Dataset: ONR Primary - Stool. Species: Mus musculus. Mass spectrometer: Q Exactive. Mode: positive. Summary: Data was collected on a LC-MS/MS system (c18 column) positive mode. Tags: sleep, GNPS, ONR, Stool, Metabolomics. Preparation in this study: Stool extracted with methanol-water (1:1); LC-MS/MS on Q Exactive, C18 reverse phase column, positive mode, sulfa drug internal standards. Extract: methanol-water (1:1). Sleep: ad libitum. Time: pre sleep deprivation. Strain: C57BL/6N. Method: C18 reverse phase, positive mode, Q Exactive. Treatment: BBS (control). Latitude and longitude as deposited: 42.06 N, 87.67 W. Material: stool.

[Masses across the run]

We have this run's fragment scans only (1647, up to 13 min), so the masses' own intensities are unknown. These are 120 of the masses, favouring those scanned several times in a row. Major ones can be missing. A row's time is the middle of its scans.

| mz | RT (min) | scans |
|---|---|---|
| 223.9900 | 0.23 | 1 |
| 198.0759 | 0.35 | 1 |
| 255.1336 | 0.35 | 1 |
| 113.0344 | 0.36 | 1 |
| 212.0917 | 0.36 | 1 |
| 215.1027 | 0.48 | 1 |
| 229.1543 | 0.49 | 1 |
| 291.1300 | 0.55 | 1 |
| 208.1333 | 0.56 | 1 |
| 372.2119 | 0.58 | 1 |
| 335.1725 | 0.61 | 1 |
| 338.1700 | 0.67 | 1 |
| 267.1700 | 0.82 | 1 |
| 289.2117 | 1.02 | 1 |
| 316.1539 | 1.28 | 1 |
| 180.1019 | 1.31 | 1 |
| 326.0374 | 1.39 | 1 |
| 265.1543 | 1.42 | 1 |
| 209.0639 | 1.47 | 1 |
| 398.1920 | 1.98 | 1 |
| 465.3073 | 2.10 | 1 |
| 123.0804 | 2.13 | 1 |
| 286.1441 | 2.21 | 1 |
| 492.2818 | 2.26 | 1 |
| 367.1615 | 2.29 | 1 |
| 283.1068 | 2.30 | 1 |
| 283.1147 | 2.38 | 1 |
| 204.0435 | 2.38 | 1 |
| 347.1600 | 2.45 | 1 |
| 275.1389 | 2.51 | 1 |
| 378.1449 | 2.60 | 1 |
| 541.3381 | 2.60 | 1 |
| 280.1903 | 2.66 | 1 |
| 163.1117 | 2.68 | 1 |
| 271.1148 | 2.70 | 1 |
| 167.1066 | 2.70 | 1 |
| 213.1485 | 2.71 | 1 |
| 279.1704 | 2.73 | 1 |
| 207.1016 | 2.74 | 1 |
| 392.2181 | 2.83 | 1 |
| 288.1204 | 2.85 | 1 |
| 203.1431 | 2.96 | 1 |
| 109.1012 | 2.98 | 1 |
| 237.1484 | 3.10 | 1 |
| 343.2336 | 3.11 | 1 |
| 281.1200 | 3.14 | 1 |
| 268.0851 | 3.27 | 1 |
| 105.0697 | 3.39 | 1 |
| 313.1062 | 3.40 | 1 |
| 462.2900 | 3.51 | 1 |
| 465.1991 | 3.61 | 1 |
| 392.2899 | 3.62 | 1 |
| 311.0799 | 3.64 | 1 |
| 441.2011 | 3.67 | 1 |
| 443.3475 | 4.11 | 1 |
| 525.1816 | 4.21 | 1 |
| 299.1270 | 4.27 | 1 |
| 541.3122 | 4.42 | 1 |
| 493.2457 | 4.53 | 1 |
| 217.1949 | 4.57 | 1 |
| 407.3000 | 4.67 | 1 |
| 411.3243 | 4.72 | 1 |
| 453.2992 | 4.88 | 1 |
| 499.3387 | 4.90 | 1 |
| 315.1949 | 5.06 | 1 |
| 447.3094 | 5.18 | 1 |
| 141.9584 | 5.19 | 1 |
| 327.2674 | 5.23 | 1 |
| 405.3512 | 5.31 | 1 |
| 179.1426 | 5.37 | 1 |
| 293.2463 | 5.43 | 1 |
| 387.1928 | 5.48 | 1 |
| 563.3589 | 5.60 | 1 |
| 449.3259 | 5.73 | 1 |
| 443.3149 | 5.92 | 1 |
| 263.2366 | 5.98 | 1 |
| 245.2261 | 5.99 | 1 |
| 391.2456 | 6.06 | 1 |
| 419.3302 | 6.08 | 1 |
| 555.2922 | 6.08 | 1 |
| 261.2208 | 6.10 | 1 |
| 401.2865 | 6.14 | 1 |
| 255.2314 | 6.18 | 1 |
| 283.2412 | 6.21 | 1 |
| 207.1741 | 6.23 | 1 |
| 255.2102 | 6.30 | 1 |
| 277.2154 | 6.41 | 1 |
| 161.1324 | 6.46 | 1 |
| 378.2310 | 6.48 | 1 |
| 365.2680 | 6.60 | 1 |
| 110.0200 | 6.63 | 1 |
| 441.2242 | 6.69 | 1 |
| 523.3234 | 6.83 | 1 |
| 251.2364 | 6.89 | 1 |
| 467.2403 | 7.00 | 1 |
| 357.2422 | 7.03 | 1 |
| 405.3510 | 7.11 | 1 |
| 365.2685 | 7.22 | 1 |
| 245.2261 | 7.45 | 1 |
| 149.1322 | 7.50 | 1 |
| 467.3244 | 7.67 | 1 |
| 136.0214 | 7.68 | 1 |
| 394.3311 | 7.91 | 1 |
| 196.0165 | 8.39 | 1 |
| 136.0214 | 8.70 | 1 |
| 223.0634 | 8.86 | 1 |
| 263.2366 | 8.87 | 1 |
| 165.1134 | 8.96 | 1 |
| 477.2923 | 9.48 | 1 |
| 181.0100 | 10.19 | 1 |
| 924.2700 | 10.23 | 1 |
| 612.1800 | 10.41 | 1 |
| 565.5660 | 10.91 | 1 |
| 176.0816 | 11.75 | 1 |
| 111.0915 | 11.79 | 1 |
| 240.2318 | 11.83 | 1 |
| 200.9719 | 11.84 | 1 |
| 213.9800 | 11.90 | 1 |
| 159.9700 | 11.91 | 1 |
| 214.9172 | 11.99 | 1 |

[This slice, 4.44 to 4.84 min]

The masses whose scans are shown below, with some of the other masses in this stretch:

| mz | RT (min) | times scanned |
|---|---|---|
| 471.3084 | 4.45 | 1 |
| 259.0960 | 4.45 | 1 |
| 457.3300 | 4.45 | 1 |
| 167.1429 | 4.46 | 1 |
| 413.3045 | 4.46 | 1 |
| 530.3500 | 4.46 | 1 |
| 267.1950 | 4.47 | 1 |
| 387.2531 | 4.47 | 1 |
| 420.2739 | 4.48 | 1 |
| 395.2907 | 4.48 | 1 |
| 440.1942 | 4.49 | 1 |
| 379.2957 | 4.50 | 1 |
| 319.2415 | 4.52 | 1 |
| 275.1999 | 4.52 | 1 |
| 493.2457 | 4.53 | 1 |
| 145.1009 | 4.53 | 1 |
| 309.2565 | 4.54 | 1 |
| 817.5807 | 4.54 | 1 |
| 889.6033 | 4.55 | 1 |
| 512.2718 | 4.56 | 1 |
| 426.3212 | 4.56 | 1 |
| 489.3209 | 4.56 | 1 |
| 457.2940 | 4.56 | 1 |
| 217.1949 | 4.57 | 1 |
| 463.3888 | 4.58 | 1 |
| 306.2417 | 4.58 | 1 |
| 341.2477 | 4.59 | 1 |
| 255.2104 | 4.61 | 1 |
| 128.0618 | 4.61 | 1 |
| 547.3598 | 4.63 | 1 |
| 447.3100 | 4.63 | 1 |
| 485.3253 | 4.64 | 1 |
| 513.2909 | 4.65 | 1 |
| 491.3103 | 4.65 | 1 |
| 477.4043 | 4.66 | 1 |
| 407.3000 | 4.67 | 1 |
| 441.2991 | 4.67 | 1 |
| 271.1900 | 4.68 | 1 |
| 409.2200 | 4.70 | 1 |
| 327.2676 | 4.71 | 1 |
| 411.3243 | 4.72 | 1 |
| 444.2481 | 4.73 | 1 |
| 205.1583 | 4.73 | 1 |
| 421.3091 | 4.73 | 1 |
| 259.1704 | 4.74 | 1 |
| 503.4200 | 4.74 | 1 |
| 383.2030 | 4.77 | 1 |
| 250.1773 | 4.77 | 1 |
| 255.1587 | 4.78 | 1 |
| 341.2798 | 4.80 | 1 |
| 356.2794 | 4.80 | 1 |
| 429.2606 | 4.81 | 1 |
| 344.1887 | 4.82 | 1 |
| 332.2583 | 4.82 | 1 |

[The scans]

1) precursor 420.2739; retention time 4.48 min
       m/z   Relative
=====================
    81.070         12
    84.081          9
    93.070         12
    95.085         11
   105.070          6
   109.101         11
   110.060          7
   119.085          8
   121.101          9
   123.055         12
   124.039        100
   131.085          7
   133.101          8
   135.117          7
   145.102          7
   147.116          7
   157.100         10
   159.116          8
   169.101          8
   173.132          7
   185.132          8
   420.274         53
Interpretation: Ranked ion formulas (unconfirmed): C24H38NO5+ 0.88. Assuming C24H38NO5+: assigned ions: 185.132 C14H17+, 173.132 C13H17+, 169.101 C13H13+, 159.116 C12H15+, 157.100 C12H13+, 147.116 C11H15+, 145.102 C11H13+, 135.117 C10H15+, 133.101 C10H13+, 131.085 C10H11+, 121.101 C9H13+, 119.085 C9H11+, 109.101 C8H13+, 105.070 C8H9+, 95.085 C7H11+, 93.070 C7H9+, 81.070 C6H9+. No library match.

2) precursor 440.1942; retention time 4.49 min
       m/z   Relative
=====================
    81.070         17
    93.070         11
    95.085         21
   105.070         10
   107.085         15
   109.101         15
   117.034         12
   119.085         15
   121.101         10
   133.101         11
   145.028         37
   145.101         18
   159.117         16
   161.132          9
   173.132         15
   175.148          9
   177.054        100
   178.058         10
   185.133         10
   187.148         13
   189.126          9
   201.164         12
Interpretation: Low-mass fragments fit 173.132 C13H17+, 161.132 C12H17+, 159.117 C12H15+, 145.101 C11H13+, 133.101 C10H13+, 121.101 C9H13+, 119.085 C9H11+, 109.101 C8H13+, 107.085 C8H11+, 105.070 C8H9+, 95.085 C7H11+, 93.070 C7H9+, 81.070 C6H9+. Ranked ion formulas (unconfirmed): C20H31N3O6P+ 0.16; C21H31ClN3O5+ 0.08. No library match.

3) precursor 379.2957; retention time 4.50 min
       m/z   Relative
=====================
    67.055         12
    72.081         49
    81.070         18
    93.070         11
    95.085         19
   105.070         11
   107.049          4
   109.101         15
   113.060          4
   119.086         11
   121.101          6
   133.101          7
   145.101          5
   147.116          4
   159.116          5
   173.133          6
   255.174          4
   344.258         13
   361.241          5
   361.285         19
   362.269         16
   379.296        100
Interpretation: C22H39N2O3+; most likely C22H38N2O3 as [M+H]+. No structure assigned.
Peak assignments:
- m/z 67.055 C5H7+
- m/z 72.081 C4H10N+
- m/z 81.070 C6H9+
- m/z 93.070 C7H9+
- m/z 95.085 C7H11+
- m/z 105.070 C8H9+
- m/z 107.049 C7H7O+
- m/z 109.101 C8H13+
- m/z 113.060 C6H9O2+
- m/z 119.086 C9H11+
- m/z 121.101 C9H13+
- m/z 133.101 C10H13+
- m/z 145.101 C11H13+
- m/z 147.116 C11H15+
- m/z 159.116 C12H15+
- m/z 173.133 C13H17+
- m/z 344.258 C22H34NO2+ loss of H2O + NH3
- m/z 361.285 C22H37N2O2+ loss of H2O
- m/z 362.269 C22H36NO3+ loss of NH3
- m/z 379.296 C22H39N2O3+ (precursor)

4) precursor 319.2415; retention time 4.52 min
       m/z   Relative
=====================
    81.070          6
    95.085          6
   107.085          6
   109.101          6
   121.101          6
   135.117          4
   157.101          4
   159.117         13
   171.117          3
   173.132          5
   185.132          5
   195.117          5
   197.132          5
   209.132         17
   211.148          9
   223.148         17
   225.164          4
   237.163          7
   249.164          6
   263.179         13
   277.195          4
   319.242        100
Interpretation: Tentative composition C24H31+. This scan alone may not settle the call.
Peak assignments:
- m/z 81.070 C6H9+
- m/z 95.085 C7H11+
- m/z 107.085 C8H11+
- m/z 109.101 C8H13+
- m/z 121.101 C9H13+
- m/z 135.117 C10H15+
- m/z 157.101 C12H13+
- m/z 159.117 C12H15+
- m/z 171.117 C13H15+
- m/z 173.132 C13H17+
- m/z 185.132 C14H17+
- m/z 195.117 C15H15+
- m/z 197.132 C15H17+
- m/z 209.132 C16H17+
- m/z 211.148 C16H19+
- m/z 223.148 C17H19+ loss of C7H12
- m/z 225.164 C17H21+ loss of C7H10
- m/z 237.163 C18H21+ loss of C6H10
- m/z 249.164 C19H21+ loss of C5H10
- m/z 263.179 C20H23+ loss of C4H8
- m/z 277.195 C21H25+ loss of C3H6
- m/z 319.242 C24H31+ (precursor)

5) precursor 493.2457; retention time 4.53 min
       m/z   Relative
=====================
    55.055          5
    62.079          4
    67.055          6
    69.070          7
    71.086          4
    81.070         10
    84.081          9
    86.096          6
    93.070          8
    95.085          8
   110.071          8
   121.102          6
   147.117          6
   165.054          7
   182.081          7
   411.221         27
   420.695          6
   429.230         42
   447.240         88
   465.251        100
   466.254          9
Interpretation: Mass differences fit CO to 465.251, CH2O2 to 447.240, CH2O2 + H2O to 429.230. Low-mass fragments fit 147.117 C11H15+, 121.102 C9H13+, 95.085 C7H11+, 93.070 C7H9+, 86.096 C5H12N+, 84.081 C5H10N+, 81.070 C6H9+, 69.070 C5H9+, 67.055 C5H7+. No formula scored well. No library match.

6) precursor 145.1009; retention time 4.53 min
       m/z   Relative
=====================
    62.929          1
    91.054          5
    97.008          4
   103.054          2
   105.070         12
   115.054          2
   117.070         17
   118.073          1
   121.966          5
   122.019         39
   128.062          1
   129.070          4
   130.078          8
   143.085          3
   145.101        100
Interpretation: Ion formula C11H13+; adduct and structure open.

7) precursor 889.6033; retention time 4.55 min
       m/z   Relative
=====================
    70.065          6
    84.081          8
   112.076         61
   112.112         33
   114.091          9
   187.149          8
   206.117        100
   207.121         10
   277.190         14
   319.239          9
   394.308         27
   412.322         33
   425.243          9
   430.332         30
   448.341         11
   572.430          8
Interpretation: Low-mass fragments fit 114.091 C6H12NO+, 112.112 C7H14N+, 112.076 C6H10NO+, 84.081 C5H10N+, 70.065 C4H8N+. No formula scored well. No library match.

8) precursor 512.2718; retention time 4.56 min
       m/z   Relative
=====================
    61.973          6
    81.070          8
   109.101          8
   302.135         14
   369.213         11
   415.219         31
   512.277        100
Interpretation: Low-mass fragments fit 109.101 C8H13+, 81.070 C6H9+. No formula scored well. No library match.

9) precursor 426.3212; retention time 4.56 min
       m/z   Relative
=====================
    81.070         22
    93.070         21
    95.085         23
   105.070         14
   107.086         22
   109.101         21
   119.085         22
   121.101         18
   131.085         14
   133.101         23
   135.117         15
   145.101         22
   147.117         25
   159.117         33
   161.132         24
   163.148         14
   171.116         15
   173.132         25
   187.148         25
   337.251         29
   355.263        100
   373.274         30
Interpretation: [M+NH4]+ of C24H40O5, probably Muricholic acid, CC(CCC(=O)O)C1CCC2C3C(O)C(O)C4CC(O)CCC4(C)C3CCC12C. Likely class: Steroids and steroid derivatives.
Peak assignments:
- m/z 81.070 C6H9+
- m/z 93.070 C7H9+
- m/z 95.085 C7H11+
- m/z 105.070 C8H9+
- m/z 107.086 C8H11+
- m/z 109.101 C8H13+
- m/z 119.085 C9H11+
- m/z 121.101 C9H13+
- m/z 131.085 C10H11+
- m/z 133.101 C10H13+
- m/z 135.117 C10H15+
- m/z 145.101 C11H13+
- m/z 147.117 C11H15+
- m/z 159.117 C12H15+
- m/z 161.132 C12H17+
- m/z 163.148 C12H19+
- m/z 171.116 C13H15+
- m/z 173.132 C13H17+
- m/z 187.148 C14H19+
- m/z 337.251 C24H33O+
- m/z 355.263 C24H35O2+
- m/z 373.274 C24H37O3+ loss of 2 H2O + NH3
Candidates for C24H40O5 [M+NH4]+, with the chance of each:
- Muricholic acid, CC(CCC(=O)O)C1CCC2C3C(O)C(O)C4CC(O)CCC4(C)C3CCC12C (0.71)
- CC(CCC(=O)O)C1CCC2C3C(O)CC4CC(O)CCC4(C)C3C(O)CC12C (0.05)
- something else (0.24)

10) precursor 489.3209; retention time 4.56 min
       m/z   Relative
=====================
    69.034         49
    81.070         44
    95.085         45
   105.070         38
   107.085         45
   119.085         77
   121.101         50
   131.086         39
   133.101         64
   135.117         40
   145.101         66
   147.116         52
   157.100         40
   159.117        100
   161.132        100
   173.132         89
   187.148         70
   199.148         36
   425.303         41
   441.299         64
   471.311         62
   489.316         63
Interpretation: Mass differences fit H2O to 471.311. Low-mass fragments fit 173.132 C13H17+, 161.132 C12H17+, 159.117 C12H15+, 147.116 C11H15+, 145.101 C11H13+, 135.117 C10H15+, 133.101 C10H13+, 131.086 C10H11+, 121.101 C9H13+, 119.085 C9H11+, 107.085 C8H11+, 105.070 C8H9+, 95.085 C7H11+, 81.070 C6H9+, 69.034 C4H5O+. No formula scored well. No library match.

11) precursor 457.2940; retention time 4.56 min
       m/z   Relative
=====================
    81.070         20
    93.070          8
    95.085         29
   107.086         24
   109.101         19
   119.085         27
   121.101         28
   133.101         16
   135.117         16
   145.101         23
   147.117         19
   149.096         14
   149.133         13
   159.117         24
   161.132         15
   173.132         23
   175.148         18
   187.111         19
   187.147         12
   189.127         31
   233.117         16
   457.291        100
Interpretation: Low-mass fragments fit 173.132 C13H17+, 161.132 C12H17+, 159.117 C12H15+, 149.133 C11H17+, 149.096 C10H13O+, 147.117 C11H15+, 145.101 C11H13+, 135.117 C10H15+, 133.101 C10H13+, 121.101 C9H13+, 119.085 C9H11+, 109.101 C8H13+, 107.086 C8H11+, 95.085 C7H11+, 93.070 C7H9+, 81.070 C6H9+. No formula scored well. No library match.

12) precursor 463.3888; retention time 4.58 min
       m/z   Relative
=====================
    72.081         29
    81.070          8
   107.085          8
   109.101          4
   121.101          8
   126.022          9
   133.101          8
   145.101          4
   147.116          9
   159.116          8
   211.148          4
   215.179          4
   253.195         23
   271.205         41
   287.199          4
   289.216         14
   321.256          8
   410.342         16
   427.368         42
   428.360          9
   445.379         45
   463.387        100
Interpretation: C28H51N2O3+; most likely C28H50N2O3 as [M+H]+. No structure assigned. Likely class: Steroids and steroid derivatives.
Peak assignments:
- m/z 72.081 C4H10N+
- m/z 81.070 C6H9+
- m/z 107.085 C8H11+
- m/z 109.101 C8H13+
- m/z 121.101 C9H13+
- m/z 133.101 C10H13+
- m/z 145.101 C11H13+
- m/z 147.116 C11H15+
- m/z 159.116 C12H15+
- m/z 211.148 C16H19+
- m/z 215.179 C16H23+
- m/z 253.195 C19H25+
- m/z 289.216 C19H29O2+
- m/z 410.342 C28H44NO+ loss of 2 H2O + NH3
- m/z 427.368 C28H47N2O+ loss of 2 H2O
- m/z 445.379 C28H49N2O2+ loss of H2O
- m/z 463.387 C28H51N2O3+ (precursor)

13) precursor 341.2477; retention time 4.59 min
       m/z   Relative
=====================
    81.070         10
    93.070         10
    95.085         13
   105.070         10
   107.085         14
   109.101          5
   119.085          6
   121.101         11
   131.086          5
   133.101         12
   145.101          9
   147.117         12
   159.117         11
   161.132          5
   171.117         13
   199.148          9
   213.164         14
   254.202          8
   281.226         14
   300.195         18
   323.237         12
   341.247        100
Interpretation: C23H33O2+; most likely C23H36O4 as [M+H-2H2O]+. No structure assigned.
Peak assignments:
- m/z 81.070 C6H9+
- m/z 93.070 C7H9+
- m/z 95.085 C7H11+
- m/z 105.070 C8H9+
- m/z 107.085 C8H11+
- m/z 109.101 C8H13+
- m/z 119.085 C9H11+
- m/z 121.101 C9H13+
- m/z 131.086 C10H11+
- m/z 133.101 C10H13+
- m/z 145.101 C11H13+
- m/z 147.117 C11H15+
- m/z 159.117 C12H15+
- m/z 161.132 C12H17+
- m/z 171.117 C13H15+
- m/z 199.148 C15H19+
- m/z 213.164 C16H21+
- m/z 254.202 C19H26+•
- m/z 281.226 C21H29+ loss of C2H4O2
- m/z 323.237 C23H31O+ loss of H2O
- m/z 341.247 C23H33O2+ (precursor)
Candidates for C23H36O4 [M+H-2H2O]+, with the chance of each:
- CC(CC(=O)O)C1CCC2C3C=CC4CC(O)CCC4(C)C3CC(O)C12C (0.08)
- CC(CC(=O)O)C1C=CC2C3C(O)CC4CC(O)CCC4(C)C3CCC12C (in silico) (0.05)
- something else (0.87)

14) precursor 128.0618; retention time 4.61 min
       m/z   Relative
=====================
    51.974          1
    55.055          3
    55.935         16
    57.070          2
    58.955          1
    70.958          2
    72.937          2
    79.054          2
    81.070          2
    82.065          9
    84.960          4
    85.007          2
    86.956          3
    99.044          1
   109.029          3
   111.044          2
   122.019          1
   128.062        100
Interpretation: No formula scored well. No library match.

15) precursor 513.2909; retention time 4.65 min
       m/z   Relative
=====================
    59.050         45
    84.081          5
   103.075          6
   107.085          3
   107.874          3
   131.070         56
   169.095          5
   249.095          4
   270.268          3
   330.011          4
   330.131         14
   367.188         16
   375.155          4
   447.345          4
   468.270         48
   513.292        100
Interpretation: Tentative composition C27H42N2NaO6+. Another ion of the same compound would help confirm this.
Peak assignments:
- m/z 59.050 C3H7O+
- m/z 84.081 C5H10N+
- m/z 103.075 C5H11O2+
- m/z 107.085 C8H11+
- m/z 131.070 C6H11O3+
- m/z 169.095 C6H14N2NaO2+
- m/z 330.131 C16H21NNaO5+
- m/z 468.270 C26H39NNaO5+ loss of CH3NO
- m/z 513.292 C27H42N2NaO6+ (precursor)

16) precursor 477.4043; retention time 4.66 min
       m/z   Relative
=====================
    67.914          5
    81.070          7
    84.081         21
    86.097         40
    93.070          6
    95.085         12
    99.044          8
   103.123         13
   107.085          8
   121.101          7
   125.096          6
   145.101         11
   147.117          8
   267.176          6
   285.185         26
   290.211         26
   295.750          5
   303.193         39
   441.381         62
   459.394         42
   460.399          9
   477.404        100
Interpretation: C29H53N2O3+; most likely C29H52N2O3 as [M+H]+. No structure assigned.
Peak assignments:
- m/z 81.070 C6H9+
- m/z 84.081 C5H10N+
- m/z 86.097 C5H12N+
- m/z 93.070 C7H9+
- m/z 95.085 C7H11+
- m/z 99.044 C5H7O2+
- m/z 103.123 C5H15N2+
- m/z 107.085 C8H11+
- m/z 121.101 C9H13+
- m/z 125.096 C8H13O+
- m/z 145.101 C11H13+
- m/z 147.117 C11H15+
- m/z 290.211 C18H28NO2+
- m/z 459.394 C29H51N2O2+ loss of H2O
- m/z 477.404 C29H53N2O3+ (precursor)
Candidates for C29H52N2O3 [M+H]+, with the chance of each:
- CC(CCC(=O)NCCCCCN)C1CCC2C3C(O)CC4CCCCC4(C)C3CC(O)C12C (in silico) (0.07)
- CC(CCC(=O)NCCCCCN)C1CCC2C3CC(O)C4CC(O)CCC4(C)C3CCC12C (in silico) (0.05)
- something else (0.88)

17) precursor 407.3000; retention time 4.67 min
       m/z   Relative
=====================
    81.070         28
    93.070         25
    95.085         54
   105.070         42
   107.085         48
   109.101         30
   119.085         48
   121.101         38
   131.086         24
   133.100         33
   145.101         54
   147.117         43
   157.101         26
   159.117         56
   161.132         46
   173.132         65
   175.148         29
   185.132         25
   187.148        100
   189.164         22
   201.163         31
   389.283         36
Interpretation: Ranked ion formulas (unconfirmed): C21H43O7+ 0.79. Top candidate: [M+H]+ of C21H42O7. Assuming C21H43O7+: assigned product ions: 201.163 C15H21+, 189.164 C14H21+, 187.148 C14H19+, 185.132 C14H17+, 175.148 C13H19+, 173.132 C13H17+, 161.132 C12H17+, 159.117 C12H15+, 157.101 C12H13+, 147.117 C11H15+, 145.101 C11H13+, 133.100 C10H13+, 131.086 C10H11+, 121.101 C9H13+, 119.085 C9H11+, 109.101 C8H13+, 107.085 C8H11+, 105.070 C8H9+, 95.085 C7H11+, 93.070 C7H9+, 81.070 C6H9+. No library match.

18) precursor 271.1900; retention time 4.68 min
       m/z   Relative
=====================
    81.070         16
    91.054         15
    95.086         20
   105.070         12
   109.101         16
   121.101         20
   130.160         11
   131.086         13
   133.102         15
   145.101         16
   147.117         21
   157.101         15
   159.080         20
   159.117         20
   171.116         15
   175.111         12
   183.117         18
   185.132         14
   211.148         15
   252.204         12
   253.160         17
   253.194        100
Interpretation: Low-mass fragments fit 130.160 C8H20N+, 121.101 C9H13+, 109.101 C8H13+, 95.086 C7H11+, 81.070 C6H9+. No formula scored well. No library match.

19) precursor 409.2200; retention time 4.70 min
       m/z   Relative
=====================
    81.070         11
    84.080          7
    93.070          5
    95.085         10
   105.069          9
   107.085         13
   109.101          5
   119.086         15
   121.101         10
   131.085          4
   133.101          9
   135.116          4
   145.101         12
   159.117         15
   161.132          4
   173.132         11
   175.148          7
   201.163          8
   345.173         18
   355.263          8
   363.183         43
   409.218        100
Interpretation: Low-mass fragments fit 173.132 C13H17+, 161.132 C12H17+, 159.117 C12H15+, 145.101 C11H13+, 135.116 C10H15+, 133.101 C10H13+, 131.085 C10H11+, 121.101 C9H13+, 119.086 C9H11+, 109.101 C8H13+, 107.085 C8H11+, 105.069 C8H9+, 95.085 C7H11+, 93.070 C7H9+, 84.080 C5H10N+, 81.070 C6H9+. No formula scored well. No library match.

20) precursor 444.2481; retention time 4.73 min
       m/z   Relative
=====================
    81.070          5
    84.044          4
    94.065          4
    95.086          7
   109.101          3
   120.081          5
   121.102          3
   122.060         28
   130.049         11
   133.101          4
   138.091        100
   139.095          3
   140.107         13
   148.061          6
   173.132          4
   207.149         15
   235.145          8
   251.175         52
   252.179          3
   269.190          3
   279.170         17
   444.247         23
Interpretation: Low-mass fragments fit 138.091 C8H12NO+, 130.049 C5H8NO3+, 95.086 C7H11+. Ranked ion formulas (unconfirmed): C24H34N3O5+ 0.43. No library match.

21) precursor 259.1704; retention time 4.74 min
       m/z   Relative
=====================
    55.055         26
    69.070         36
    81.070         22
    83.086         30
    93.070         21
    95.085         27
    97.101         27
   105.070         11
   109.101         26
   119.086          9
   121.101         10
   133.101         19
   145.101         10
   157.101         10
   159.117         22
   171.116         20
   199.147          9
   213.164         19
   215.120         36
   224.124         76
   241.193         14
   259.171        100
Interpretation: Low-mass fragments fit 171.116 C13H15+, 159.117 C12H15+, 157.101 C12H13+, 145.101 C11H13+, 133.101 C10H13+, 121.101 C9H13+, 119.086 C9H11+, 109.101 C8H13+, 105.070 C8H9+, 97.101 C7H13+, 95.085 C7H11+, 93.070 C7H9+, 83.086 C6H11+, 81.070 C6H9+, 69.070 C5H9+, 55.055 C4H7+. No formula scored well. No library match.

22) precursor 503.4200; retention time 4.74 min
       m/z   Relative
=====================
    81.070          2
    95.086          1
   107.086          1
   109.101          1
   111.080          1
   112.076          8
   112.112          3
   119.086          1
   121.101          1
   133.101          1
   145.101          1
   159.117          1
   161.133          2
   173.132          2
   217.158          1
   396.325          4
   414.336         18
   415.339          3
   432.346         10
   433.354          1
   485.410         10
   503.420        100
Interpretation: [M+H]+ of C31H54N2O3; a weak lead is CC(CCC(=O)NCCCN1CCCC1)C1CCC2C3C(O)CC4CC(O)CCC4(C)C3CCC12C or something close to it. Likely class: Steroids and steroid derivatives.
Peak assignments:
- m/z 81.070 C6H9+
- m/z 95.086 C7H11+
- m/z 107.086 C8H11+
- m/z 109.101 C8H13+
- m/z 111.080 C7H11O+
- m/z 112.076 C6H10NO+
- m/z 112.112 C7H14N+
- m/z 119.086 C9H11+
- m/z 121.101 C9H13+
- m/z 133.101 C10H13+
- m/z 145.101 C11H13+
- m/z 159.117 C12H15+
- m/z 161.133 C12H17+
- m/z 173.132 C13H17+
- m/z 217.158 C15H21O+
- m/z 414.336 C27H44NO2+ loss of C4H11NO
- m/z 432.346 C27H46NO3+ loss of C4H9N
- m/z 485.410 C31H53N2O2+ loss of H2O
- m/z 503.420 C31H55N2O3+ (precursor)
Candidates for C31H54N2O3 [M+H]+, with the chance of each:
- CC(CCC(=O)NCCCN1CCCC1)C1CCC2C3C(O)CC4CC(O)CCC4(C)C3CCC12C (0.10)
- CC(CCC(=O)NCCCN1CCCC1)C1CCC2C3CCC4CC(O)CCC4(C)C3CC(O)C12C (in silico) (0.03)
- something else (0.87)

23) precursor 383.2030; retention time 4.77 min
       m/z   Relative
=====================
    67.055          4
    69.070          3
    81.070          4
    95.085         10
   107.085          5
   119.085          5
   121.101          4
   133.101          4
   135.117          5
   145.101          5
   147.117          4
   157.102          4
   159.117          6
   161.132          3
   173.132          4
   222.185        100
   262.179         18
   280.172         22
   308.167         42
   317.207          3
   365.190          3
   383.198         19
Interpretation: Low-mass fragments fit 159.117 C12H15+, 145.101 C11H13+, 135.117 C10H15+, 107.085 C8H11+, 95.085 C7H11+. No formula scored well. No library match.

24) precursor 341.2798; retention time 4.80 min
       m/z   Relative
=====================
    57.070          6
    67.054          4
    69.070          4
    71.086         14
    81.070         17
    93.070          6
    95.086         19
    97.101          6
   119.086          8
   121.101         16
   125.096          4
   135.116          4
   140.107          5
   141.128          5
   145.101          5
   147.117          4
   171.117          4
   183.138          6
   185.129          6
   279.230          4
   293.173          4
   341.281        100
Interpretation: Tentative composition C19H37N2O3+. This scan alone may not settle the call.
Peak assignments:
- m/z 57.070 C4H9+
- m/z 67.054 C5H7+
- m/z 69.070 C5H9+
- m/z 71.086 C5H11+
- m/z 81.070 C6H9+
- m/z 93.070 C7H9+
- m/z 95.086 C7H11+
- m/z 97.101 C7H13+
- m/z 119.086 C9H11+
- m/z 121.101 C9H13+
- m/z 125.096 C8H13O+
- m/z 135.116 C10H15+
- m/z 140.107 C8H14NO+
- m/z 141.128 C9H17O+
- m/z 145.101 C11H13+
- m/z 147.117 C11H15+
- m/z 171.117 C13H15+
- m/z 183.138 C11H19O2+
- m/z 185.129 C9H17N2O2+
- m/z 341.281 C19H37N2O3+ (precursor)

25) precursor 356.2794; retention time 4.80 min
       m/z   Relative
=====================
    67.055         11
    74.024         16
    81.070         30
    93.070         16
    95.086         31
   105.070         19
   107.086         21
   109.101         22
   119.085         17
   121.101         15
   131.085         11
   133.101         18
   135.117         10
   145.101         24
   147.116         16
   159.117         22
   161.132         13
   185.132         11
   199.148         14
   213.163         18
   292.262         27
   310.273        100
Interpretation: C20H38NO4+; most likely C20H37NO4 as [M+H]+. No structure assigned. This scan alone may not settle the call.
Peak assignments:
- m/z 67.055 C5H7+
- m/z 74.024 C2H4NO2+
- m/z 81.070 C6H9+
- m/z 93.070 C7H9+
- m/z 95.086 C7H11+
- m/z 105.070 C8H9+
- m/z 107.086 C8H11+
- m/z 109.101 C8H13+
- m/z 119.085 C9H11+
- m/z 121.101 C9H13+
- m/z 131.085 C10H11+
- m/z 133.101 C10H13+
- m/z 135.117 C10H15+
- m/z 145.101 C11H13+
- m/z 147.116 C11H15+
- m/z 159.117 C12H15+
- m/z 161.132 C12H17+
- m/z 185.132 C14H17+
- m/z 292.262 C19H34NO+ loss of CH2O2 + H2O
- m/z 310.273 C19H36NO2+ loss of CH2O2
Candidates for C20H37NO4 [M+H]+, with the chance of each:
- 18-(carboxymethylamino)octadec-9-enoic acid, O=C(O)CCCCCCCC=CCCCCCCCCNCC(=O)O (0.06)
- NC(CCCCCCCCC=CCCCCCCCC(=O)O)C(=O)O (in silico) (0.05)
- something else (0.89)

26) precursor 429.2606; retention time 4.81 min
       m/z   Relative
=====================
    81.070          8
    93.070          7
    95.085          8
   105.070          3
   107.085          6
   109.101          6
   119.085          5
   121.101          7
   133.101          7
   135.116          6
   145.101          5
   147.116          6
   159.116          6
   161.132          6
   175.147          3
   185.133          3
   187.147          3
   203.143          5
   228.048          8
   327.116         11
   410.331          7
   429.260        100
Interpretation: Tentative composition C24H38NaO5+.
Peak assignments:
- m/z 81.070 C6H9+
- m/z 93.070 C7H9+
- m/z 95.085 C7H11+
- m/z 105.070 C8H9+
- m/z 107.085 C8H11+
- m/z 109.101 C8H13+
- m/z 119.085 C9H11+
- m/z 121.101 C9H13+
- m/z 133.101 C10H13+
- m/z 135.116 C10H15+
- m/z 145.101 C11H13+
- m/z 147.116 C11H15+
- m/z 159.116 C12H15+
- m/z 161.132 C12H17+
- m/z 175.147 C13H19+
- m/z 185.133 C14H17+
- m/z 187.147 C14H19+
- m/z 203.143 C14H19O+
- m/z 429.260 C24H38NaO5+ (precursor)

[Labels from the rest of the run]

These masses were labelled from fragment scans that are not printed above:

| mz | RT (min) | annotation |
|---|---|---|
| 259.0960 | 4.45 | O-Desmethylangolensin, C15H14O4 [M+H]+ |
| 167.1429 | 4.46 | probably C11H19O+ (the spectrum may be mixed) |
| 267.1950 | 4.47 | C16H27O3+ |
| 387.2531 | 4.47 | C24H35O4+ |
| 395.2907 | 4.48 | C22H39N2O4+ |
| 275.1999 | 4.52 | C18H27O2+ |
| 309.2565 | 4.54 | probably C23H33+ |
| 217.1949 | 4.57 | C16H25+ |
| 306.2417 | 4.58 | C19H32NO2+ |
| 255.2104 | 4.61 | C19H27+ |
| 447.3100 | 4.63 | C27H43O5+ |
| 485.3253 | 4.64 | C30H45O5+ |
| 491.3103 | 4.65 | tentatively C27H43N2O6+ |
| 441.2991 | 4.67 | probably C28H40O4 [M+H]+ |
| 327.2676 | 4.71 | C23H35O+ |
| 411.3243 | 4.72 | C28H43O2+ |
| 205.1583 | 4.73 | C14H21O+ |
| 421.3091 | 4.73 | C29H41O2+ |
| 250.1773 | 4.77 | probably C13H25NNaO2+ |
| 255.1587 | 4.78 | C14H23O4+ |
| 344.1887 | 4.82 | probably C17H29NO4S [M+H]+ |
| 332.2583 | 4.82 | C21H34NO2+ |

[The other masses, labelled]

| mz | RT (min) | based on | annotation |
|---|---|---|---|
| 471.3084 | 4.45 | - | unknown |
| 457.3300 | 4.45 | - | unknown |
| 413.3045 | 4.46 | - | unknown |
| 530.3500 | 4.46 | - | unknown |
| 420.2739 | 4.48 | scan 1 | unknown |
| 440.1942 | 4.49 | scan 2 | unknown |
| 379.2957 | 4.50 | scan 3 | probably C22H38N2O3 [M+H]+ |
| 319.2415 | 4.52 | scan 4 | tentatively C24H31+ |
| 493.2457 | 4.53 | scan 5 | unknown |
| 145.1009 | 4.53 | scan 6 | probably C11H13+ |
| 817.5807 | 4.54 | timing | probably [2M+H]+ of the molecule that gives 426.3212 (likely Muricholic acid) |
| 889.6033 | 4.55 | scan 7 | unknown |
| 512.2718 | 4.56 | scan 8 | unknown |
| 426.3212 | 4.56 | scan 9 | likely Muricholic acid, C24H40O5 [M+NH4]+ |
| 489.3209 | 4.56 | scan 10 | unknown |
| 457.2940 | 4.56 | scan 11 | unknown |
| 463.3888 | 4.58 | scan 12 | probably C28H50N2O3 [M+H]+ |
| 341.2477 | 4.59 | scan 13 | probably C23H36O4 [M+H-2H2O]+ |
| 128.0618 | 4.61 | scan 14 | unknown |
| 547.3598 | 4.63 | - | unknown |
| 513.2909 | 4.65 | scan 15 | tentatively C27H42N2NaO6+ |
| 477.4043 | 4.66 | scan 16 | probably C29H52N2O3 [M+H]+ |
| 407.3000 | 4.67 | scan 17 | unknown |
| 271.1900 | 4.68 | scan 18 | unknown |
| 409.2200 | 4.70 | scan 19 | unknown |
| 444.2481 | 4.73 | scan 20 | unknown |
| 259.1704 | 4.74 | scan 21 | unknown |
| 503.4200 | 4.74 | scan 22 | tentatively CC(CCC(=O)NCCCN1CCCC1)C1CCC2C3C(O)CC4CC(O)CCC4(C)C3CCC12C or an isomer, C31H54N2O3 [M+H]+ |
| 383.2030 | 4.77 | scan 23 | unknown |
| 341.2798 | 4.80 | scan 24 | tentatively C19H37N2O3+ |
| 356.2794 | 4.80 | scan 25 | probably C20H37NO4 [M+H]+ |
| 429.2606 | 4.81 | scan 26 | tentatively C24H38NaO5+ |

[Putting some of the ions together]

- At 4.56 min, 2 masses probably come from one molecule, likely Muricholic acid (C24H40O5): 426.3212 [M+NH4]+ and 817.5807 [2M+H]+.